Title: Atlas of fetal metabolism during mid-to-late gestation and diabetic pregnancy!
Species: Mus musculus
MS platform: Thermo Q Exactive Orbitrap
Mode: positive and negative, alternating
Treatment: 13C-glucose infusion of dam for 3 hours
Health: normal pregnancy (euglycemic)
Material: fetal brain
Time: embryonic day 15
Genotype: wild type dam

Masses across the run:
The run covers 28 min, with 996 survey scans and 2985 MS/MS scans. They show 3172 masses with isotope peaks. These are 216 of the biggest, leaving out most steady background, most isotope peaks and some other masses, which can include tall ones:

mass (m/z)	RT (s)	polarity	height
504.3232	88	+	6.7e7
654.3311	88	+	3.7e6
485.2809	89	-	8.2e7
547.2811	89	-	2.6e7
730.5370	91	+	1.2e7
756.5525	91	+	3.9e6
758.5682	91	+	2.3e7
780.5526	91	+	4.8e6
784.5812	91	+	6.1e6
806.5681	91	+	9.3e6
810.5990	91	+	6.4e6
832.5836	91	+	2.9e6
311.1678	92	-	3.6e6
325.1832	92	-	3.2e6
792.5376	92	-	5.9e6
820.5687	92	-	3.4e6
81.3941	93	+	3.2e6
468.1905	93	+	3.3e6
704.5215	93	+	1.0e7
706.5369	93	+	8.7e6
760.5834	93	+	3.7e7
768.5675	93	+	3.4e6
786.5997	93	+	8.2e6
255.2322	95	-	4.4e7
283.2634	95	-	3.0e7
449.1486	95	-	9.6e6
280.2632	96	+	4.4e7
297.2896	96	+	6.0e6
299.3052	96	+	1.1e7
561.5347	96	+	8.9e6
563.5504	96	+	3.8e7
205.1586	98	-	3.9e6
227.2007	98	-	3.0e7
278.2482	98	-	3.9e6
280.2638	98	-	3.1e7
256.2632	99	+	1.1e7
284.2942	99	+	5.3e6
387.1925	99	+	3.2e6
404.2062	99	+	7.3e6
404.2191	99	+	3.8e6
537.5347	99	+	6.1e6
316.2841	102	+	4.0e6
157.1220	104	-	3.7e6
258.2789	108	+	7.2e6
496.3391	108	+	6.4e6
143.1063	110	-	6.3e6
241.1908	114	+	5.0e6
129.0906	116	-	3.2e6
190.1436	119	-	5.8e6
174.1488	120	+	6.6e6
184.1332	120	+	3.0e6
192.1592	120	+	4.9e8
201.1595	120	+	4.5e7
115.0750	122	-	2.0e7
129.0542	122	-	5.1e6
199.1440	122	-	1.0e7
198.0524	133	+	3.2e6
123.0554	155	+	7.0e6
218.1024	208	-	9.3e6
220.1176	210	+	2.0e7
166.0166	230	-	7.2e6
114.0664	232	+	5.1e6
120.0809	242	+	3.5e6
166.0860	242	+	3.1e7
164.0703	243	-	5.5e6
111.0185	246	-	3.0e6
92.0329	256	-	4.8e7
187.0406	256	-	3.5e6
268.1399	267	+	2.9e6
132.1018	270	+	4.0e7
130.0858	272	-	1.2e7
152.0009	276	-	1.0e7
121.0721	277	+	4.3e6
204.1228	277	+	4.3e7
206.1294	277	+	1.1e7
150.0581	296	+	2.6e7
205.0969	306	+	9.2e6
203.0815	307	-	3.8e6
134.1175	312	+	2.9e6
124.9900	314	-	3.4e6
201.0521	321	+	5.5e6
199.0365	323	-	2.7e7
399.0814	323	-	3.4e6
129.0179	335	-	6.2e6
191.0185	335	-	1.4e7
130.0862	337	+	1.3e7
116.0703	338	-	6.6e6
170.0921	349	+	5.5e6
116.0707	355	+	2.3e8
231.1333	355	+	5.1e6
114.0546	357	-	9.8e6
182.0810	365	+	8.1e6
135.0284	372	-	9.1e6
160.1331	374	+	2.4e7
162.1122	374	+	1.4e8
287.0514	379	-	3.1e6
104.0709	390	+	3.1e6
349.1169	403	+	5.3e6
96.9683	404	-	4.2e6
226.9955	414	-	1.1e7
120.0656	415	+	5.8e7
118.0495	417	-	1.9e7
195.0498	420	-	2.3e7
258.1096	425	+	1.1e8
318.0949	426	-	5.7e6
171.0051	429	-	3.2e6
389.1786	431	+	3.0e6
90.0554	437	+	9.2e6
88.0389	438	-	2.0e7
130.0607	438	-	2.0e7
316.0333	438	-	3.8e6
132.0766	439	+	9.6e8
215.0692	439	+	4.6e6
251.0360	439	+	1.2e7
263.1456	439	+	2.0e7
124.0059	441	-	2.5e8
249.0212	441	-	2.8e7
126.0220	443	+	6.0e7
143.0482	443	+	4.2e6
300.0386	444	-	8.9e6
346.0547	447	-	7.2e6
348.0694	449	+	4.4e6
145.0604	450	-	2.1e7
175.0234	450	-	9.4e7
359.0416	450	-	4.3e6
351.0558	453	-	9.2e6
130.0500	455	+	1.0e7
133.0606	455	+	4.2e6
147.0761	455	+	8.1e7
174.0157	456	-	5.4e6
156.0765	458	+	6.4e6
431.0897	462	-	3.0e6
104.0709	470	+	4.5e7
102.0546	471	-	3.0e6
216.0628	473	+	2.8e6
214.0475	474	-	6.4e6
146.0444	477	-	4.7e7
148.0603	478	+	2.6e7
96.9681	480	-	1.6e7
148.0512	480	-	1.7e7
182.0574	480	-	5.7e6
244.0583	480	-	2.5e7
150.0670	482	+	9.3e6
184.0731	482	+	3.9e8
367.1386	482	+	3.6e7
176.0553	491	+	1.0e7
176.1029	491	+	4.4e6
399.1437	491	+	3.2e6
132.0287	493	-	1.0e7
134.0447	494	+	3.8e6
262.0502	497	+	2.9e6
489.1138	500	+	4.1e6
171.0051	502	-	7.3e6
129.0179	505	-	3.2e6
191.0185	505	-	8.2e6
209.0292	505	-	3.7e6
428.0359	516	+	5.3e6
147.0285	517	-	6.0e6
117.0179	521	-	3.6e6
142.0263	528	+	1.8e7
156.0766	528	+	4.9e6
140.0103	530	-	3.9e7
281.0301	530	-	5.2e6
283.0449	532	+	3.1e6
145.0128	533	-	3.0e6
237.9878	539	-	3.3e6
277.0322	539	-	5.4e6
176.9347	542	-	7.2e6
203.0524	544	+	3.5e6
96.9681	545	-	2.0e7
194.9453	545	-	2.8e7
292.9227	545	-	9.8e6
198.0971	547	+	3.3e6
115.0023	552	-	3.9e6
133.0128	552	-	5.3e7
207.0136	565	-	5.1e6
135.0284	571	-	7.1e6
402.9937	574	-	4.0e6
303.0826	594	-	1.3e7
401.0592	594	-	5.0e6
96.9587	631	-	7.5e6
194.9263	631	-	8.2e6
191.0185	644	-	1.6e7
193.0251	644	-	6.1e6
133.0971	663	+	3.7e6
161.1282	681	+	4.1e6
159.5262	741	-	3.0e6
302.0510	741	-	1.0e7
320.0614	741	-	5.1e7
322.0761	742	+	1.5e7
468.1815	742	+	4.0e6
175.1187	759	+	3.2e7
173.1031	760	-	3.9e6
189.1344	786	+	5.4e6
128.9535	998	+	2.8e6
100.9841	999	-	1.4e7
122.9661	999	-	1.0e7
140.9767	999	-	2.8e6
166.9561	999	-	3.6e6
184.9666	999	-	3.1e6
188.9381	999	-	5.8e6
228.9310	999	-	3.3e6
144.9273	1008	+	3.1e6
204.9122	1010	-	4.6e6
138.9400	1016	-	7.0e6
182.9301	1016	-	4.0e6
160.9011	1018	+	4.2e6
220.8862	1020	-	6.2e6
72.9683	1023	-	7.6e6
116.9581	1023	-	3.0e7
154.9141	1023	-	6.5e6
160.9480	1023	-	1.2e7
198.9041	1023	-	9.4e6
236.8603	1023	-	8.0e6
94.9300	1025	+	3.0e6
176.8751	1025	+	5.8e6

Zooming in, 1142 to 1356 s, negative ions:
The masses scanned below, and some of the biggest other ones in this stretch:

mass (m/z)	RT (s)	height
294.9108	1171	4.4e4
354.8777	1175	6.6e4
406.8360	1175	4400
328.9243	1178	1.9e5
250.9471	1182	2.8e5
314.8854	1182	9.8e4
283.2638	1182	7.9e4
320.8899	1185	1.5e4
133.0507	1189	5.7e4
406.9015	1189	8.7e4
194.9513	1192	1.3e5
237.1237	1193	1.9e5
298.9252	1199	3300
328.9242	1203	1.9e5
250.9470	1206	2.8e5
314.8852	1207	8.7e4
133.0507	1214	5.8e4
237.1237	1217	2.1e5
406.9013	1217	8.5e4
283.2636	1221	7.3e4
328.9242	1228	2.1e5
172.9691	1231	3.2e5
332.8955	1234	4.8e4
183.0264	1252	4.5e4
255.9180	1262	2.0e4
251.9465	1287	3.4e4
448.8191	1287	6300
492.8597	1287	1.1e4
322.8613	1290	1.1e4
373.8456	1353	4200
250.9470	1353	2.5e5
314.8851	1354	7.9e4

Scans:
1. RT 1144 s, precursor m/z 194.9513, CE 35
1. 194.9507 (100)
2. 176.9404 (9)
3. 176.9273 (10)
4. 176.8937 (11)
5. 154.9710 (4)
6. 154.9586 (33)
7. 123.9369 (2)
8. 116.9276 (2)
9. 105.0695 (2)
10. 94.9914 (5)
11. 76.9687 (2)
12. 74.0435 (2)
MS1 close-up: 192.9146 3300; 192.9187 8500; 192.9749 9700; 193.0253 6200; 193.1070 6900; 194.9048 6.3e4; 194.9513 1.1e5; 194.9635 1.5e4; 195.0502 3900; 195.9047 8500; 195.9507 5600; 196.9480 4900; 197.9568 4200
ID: Likely inorganic or metal-containing ion.

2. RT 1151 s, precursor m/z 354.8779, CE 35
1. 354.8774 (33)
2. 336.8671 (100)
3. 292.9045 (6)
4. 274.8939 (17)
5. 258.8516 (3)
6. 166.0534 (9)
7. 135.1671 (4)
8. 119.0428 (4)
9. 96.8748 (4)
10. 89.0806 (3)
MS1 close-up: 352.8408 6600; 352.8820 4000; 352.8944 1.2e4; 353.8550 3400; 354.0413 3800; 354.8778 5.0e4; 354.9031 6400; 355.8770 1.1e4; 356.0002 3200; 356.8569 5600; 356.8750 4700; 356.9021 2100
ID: Likely inorganic or metal-containing ion.

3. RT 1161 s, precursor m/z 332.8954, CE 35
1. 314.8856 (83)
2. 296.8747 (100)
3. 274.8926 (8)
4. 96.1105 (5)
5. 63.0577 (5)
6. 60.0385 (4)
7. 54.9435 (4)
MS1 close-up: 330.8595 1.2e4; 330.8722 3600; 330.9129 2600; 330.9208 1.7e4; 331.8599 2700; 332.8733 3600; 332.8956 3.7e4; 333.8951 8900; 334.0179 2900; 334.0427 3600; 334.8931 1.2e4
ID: Likely inorganic or metal-containing ion.

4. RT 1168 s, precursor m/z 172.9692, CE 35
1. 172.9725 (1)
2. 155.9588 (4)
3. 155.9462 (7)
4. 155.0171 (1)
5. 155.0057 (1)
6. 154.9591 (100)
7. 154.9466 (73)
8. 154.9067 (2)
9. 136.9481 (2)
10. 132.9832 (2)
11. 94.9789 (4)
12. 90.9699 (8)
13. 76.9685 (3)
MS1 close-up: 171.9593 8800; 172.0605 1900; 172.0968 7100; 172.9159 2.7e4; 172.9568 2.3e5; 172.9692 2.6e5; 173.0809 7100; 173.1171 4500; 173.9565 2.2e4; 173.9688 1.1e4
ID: Likely inorganic or metal-containing ion. The spectrum may be mixed.

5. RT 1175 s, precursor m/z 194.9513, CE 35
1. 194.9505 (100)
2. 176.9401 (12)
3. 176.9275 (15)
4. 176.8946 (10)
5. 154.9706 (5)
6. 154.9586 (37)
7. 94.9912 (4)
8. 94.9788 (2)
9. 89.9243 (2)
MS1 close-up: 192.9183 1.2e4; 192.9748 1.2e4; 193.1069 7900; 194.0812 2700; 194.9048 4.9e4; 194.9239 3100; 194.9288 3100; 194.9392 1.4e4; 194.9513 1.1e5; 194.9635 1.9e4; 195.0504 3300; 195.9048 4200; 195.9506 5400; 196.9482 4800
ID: Likely inorganic or metal-containing ion.

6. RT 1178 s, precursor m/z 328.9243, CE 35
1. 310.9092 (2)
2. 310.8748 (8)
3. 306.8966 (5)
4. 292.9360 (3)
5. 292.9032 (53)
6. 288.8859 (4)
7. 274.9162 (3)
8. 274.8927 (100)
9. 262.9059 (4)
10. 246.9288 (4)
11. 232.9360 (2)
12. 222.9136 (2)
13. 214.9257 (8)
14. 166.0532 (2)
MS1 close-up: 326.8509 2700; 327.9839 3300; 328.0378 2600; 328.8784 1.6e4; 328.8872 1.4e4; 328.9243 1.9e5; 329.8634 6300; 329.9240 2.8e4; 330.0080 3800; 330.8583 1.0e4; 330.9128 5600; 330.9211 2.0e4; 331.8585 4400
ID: Likely inorganic or metal-containing ion.

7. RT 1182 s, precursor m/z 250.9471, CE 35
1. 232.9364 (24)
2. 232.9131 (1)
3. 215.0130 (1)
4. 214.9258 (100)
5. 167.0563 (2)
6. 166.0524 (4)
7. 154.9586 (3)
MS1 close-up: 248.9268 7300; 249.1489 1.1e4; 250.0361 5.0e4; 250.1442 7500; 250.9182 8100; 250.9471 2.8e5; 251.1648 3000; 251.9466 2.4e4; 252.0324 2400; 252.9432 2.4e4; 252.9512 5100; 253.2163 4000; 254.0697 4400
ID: Likely inorganic or metal-containing ion.

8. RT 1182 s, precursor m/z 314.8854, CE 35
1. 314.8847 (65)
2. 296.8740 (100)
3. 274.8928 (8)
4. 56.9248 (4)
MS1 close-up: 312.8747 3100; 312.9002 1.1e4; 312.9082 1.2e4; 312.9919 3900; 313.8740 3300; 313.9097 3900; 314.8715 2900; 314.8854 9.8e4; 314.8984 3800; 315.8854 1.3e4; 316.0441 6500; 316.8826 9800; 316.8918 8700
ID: Likely inorganic or metal-containing ion. A better scan would help confirm this.

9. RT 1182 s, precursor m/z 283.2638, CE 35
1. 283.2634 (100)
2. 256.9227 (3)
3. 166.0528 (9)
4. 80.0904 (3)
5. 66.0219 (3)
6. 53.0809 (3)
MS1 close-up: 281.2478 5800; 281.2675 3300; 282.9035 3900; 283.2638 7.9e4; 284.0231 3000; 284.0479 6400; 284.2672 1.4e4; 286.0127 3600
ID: Composition C18H35O2-; not identified further.

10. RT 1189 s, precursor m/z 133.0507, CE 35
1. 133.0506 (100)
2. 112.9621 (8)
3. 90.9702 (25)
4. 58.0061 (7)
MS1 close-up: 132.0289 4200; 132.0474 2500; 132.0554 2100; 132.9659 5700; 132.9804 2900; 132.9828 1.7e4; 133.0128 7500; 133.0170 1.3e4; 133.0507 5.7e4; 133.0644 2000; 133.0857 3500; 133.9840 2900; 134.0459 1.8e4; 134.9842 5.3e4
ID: Tentative composition C5H9O4-.

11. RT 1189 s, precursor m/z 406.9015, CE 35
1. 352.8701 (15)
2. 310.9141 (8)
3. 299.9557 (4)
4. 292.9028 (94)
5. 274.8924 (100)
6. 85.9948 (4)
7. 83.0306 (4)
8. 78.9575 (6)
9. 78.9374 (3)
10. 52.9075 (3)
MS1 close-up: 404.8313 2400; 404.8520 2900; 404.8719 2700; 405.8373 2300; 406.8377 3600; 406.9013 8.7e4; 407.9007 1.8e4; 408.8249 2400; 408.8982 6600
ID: Likely inorganic or metal-containing ion.

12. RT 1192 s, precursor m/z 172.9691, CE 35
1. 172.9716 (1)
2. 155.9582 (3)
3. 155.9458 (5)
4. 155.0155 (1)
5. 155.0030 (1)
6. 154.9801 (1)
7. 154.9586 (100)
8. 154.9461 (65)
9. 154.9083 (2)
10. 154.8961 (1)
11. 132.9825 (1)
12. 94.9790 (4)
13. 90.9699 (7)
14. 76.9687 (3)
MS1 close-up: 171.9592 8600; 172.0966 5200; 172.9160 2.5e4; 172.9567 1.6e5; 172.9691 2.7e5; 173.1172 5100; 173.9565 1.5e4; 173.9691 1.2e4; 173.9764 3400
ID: Likely inorganic or metal-containing ion.

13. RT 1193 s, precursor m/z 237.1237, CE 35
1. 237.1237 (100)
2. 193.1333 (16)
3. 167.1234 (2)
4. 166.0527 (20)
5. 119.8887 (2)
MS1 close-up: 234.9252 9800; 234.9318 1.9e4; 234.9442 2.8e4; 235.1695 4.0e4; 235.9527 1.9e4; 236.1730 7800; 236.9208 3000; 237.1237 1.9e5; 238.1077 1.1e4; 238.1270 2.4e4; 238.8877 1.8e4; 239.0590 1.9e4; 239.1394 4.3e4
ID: Tentative composition C12H17N2O3-.

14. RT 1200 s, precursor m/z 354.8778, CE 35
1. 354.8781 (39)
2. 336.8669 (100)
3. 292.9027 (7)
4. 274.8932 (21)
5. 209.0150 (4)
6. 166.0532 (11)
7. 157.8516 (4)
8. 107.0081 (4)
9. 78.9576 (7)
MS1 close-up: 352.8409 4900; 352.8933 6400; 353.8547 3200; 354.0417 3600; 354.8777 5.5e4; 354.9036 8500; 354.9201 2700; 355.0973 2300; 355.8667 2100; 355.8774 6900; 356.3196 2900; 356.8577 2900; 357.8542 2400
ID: Likely inorganic or metal-containing ion.

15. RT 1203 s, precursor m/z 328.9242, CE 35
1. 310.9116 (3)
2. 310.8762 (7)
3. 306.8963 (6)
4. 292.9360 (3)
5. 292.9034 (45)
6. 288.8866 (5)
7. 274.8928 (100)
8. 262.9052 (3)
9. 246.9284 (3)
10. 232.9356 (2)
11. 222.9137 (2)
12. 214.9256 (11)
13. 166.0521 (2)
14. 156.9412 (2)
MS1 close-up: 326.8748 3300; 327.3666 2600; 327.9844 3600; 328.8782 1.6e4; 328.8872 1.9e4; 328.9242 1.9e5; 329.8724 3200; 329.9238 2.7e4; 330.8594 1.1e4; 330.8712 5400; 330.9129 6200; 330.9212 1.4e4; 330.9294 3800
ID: Likely inorganic or metal-containing ion.

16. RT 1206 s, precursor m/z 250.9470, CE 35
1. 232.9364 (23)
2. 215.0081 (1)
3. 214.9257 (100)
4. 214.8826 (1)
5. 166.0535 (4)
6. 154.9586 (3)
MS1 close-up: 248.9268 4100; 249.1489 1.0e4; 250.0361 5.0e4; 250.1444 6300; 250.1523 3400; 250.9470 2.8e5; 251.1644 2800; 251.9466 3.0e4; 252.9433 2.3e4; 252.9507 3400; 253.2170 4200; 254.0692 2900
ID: Likely inorganic or metal-containing ion.

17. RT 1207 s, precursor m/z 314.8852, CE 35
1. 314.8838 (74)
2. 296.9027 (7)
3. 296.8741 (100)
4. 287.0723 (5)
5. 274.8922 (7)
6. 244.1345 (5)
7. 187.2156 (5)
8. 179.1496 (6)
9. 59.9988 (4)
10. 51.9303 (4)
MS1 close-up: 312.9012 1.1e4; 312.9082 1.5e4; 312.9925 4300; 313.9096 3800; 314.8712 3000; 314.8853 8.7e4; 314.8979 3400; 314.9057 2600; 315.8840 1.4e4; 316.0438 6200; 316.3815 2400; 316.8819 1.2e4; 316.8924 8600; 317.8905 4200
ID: Likely inorganic or metal-containing ion. A better scan would help confirm this.

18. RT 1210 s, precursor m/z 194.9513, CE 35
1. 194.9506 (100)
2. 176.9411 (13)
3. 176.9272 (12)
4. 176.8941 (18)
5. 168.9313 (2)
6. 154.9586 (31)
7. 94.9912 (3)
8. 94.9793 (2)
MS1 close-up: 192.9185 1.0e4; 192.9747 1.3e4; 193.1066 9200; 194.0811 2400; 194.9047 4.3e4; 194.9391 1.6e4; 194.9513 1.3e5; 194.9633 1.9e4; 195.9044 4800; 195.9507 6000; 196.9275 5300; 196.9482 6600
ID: Likely inorganic or metal-containing ion.

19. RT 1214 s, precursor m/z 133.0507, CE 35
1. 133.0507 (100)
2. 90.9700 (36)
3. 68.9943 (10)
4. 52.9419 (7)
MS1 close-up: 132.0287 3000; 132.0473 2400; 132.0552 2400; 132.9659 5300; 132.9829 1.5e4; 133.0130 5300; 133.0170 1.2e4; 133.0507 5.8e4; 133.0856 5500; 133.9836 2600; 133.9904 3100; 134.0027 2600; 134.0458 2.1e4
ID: Tentative composition C5H9O4-.

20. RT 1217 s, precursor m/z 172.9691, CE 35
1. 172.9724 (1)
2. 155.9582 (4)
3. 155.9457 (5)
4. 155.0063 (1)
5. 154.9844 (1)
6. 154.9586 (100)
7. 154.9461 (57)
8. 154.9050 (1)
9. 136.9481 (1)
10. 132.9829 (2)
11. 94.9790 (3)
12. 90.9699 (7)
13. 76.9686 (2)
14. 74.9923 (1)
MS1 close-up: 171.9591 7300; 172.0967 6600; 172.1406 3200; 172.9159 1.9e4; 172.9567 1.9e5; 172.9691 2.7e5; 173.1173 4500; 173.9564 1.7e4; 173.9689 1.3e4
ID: Likely inorganic or metal-containing ion.

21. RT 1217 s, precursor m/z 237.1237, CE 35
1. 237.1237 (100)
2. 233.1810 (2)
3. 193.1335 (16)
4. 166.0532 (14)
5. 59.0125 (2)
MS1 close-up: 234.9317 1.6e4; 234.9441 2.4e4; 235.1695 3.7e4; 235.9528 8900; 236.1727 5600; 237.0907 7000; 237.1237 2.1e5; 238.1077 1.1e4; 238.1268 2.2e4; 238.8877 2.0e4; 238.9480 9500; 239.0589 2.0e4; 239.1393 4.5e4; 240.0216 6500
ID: Tentative composition C12H17N2O3-. A better scan would help confirm this.

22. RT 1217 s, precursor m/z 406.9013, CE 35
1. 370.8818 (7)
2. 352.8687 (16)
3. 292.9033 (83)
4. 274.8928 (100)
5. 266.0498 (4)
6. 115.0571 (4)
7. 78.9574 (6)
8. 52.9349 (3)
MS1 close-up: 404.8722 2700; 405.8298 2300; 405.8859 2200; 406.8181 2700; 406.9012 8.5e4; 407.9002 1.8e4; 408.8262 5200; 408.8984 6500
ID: Likely inorganic or metal-containing ion.

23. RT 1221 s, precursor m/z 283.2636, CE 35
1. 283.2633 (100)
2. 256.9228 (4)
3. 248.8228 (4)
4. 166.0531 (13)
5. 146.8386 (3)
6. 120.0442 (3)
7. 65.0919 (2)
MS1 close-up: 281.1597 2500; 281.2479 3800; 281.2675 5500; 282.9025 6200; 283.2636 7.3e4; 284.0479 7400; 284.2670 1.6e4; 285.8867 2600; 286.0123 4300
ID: Tentative composition C18H35O2-.

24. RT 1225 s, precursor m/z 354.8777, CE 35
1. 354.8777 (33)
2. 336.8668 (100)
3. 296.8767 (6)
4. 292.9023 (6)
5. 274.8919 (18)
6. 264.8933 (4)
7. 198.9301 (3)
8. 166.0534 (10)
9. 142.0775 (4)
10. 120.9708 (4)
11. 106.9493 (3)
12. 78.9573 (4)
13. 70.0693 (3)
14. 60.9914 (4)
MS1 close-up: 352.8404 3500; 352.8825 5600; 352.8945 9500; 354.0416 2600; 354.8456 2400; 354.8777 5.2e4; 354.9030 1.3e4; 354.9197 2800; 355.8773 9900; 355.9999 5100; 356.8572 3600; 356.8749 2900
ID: Likely inorganic or metal-containing ion.

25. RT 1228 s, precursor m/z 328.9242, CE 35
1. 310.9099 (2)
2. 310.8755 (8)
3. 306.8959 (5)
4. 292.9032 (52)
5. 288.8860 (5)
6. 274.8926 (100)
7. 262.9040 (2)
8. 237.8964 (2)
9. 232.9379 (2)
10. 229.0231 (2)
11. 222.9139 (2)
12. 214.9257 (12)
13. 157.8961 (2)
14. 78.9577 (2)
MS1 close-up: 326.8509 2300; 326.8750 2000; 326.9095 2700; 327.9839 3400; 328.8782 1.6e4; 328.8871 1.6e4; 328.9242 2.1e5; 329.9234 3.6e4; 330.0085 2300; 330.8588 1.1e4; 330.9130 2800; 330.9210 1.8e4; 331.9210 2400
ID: Likely inorganic or metal-containing ion.

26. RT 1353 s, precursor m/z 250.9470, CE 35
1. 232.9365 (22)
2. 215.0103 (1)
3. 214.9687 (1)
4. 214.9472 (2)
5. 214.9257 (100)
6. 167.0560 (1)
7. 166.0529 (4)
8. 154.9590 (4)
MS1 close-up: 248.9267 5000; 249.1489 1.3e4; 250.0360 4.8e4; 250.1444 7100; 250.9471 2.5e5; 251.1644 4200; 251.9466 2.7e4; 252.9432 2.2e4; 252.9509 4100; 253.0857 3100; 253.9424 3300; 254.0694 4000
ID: Likely inorganic or metal-containing ion.

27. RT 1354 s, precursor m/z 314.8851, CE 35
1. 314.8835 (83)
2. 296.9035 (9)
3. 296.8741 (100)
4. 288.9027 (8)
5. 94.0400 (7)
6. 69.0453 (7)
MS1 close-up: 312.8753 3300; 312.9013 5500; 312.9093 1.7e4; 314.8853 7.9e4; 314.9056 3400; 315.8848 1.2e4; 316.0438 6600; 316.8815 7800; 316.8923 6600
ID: Likely inorganic or metal-containing ion. A better scan would help confirm this.

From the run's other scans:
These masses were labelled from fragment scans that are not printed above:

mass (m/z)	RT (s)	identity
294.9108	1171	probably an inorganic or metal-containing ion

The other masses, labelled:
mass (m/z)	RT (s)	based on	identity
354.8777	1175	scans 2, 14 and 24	probably an inorganic or metal-containing ion
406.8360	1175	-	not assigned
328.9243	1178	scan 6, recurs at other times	probably an inorganic or metal-containing ion (perhaps background, or a peak's tail)
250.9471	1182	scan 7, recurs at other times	probably an inorganic or metal-containing ion (perhaps background, or a peak's tail)
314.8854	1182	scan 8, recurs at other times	probably an inorganic or metal-containing ion (perhaps background, or a peak's tail)
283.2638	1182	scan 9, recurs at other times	probably C18H35O2- (perhaps background, or a peak's tail)
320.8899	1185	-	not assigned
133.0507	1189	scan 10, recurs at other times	tentatively C5H9O4- (perhaps background, or a peak's tail)
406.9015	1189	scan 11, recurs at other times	probably an inorganic or metal-containing ion (perhaps background, or a peak's tail)
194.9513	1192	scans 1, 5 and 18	probably an inorganic or metal-containing ion
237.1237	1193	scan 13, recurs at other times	tentatively C12H17N2O3- (perhaps background, or a peak's tail)
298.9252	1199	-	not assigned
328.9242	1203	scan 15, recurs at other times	probably an inorganic or metal-containing ion (perhaps background, or a peak's tail)
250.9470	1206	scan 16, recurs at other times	probably an inorganic or metal-containing ion (perhaps background, or a peak's tail)
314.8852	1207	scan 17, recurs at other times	probably an inorganic or metal-containing ion (perhaps background, or a peak's tail)
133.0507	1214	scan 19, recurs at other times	tentatively C5H9O4- (perhaps background, or a peak's tail)
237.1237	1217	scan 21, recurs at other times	tentatively C12H17N2O3- (perhaps background, or a peak's tail)
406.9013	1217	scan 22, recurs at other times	probably an inorganic or metal-containing ion (perhaps background, or a peak's tail)
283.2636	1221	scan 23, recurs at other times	tentatively C18H35O2- (perhaps background, or a peak's tail)
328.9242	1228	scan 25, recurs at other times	probably an inorganic or metal-containing ion (perhaps background, or a peak's tail)
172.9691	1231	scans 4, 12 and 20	probably an inorganic or metal-containing ion
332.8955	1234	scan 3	probably an inorganic or metal-containing ion
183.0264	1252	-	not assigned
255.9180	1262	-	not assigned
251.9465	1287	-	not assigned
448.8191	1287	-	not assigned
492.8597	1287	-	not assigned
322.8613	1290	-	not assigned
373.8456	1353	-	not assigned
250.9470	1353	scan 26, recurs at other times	probably an inorganic or metal-containing ion (perhaps background, or a peak's tail)
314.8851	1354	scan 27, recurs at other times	probably an inorganic or metal-containing ion (perhaps background, or a peak's tail)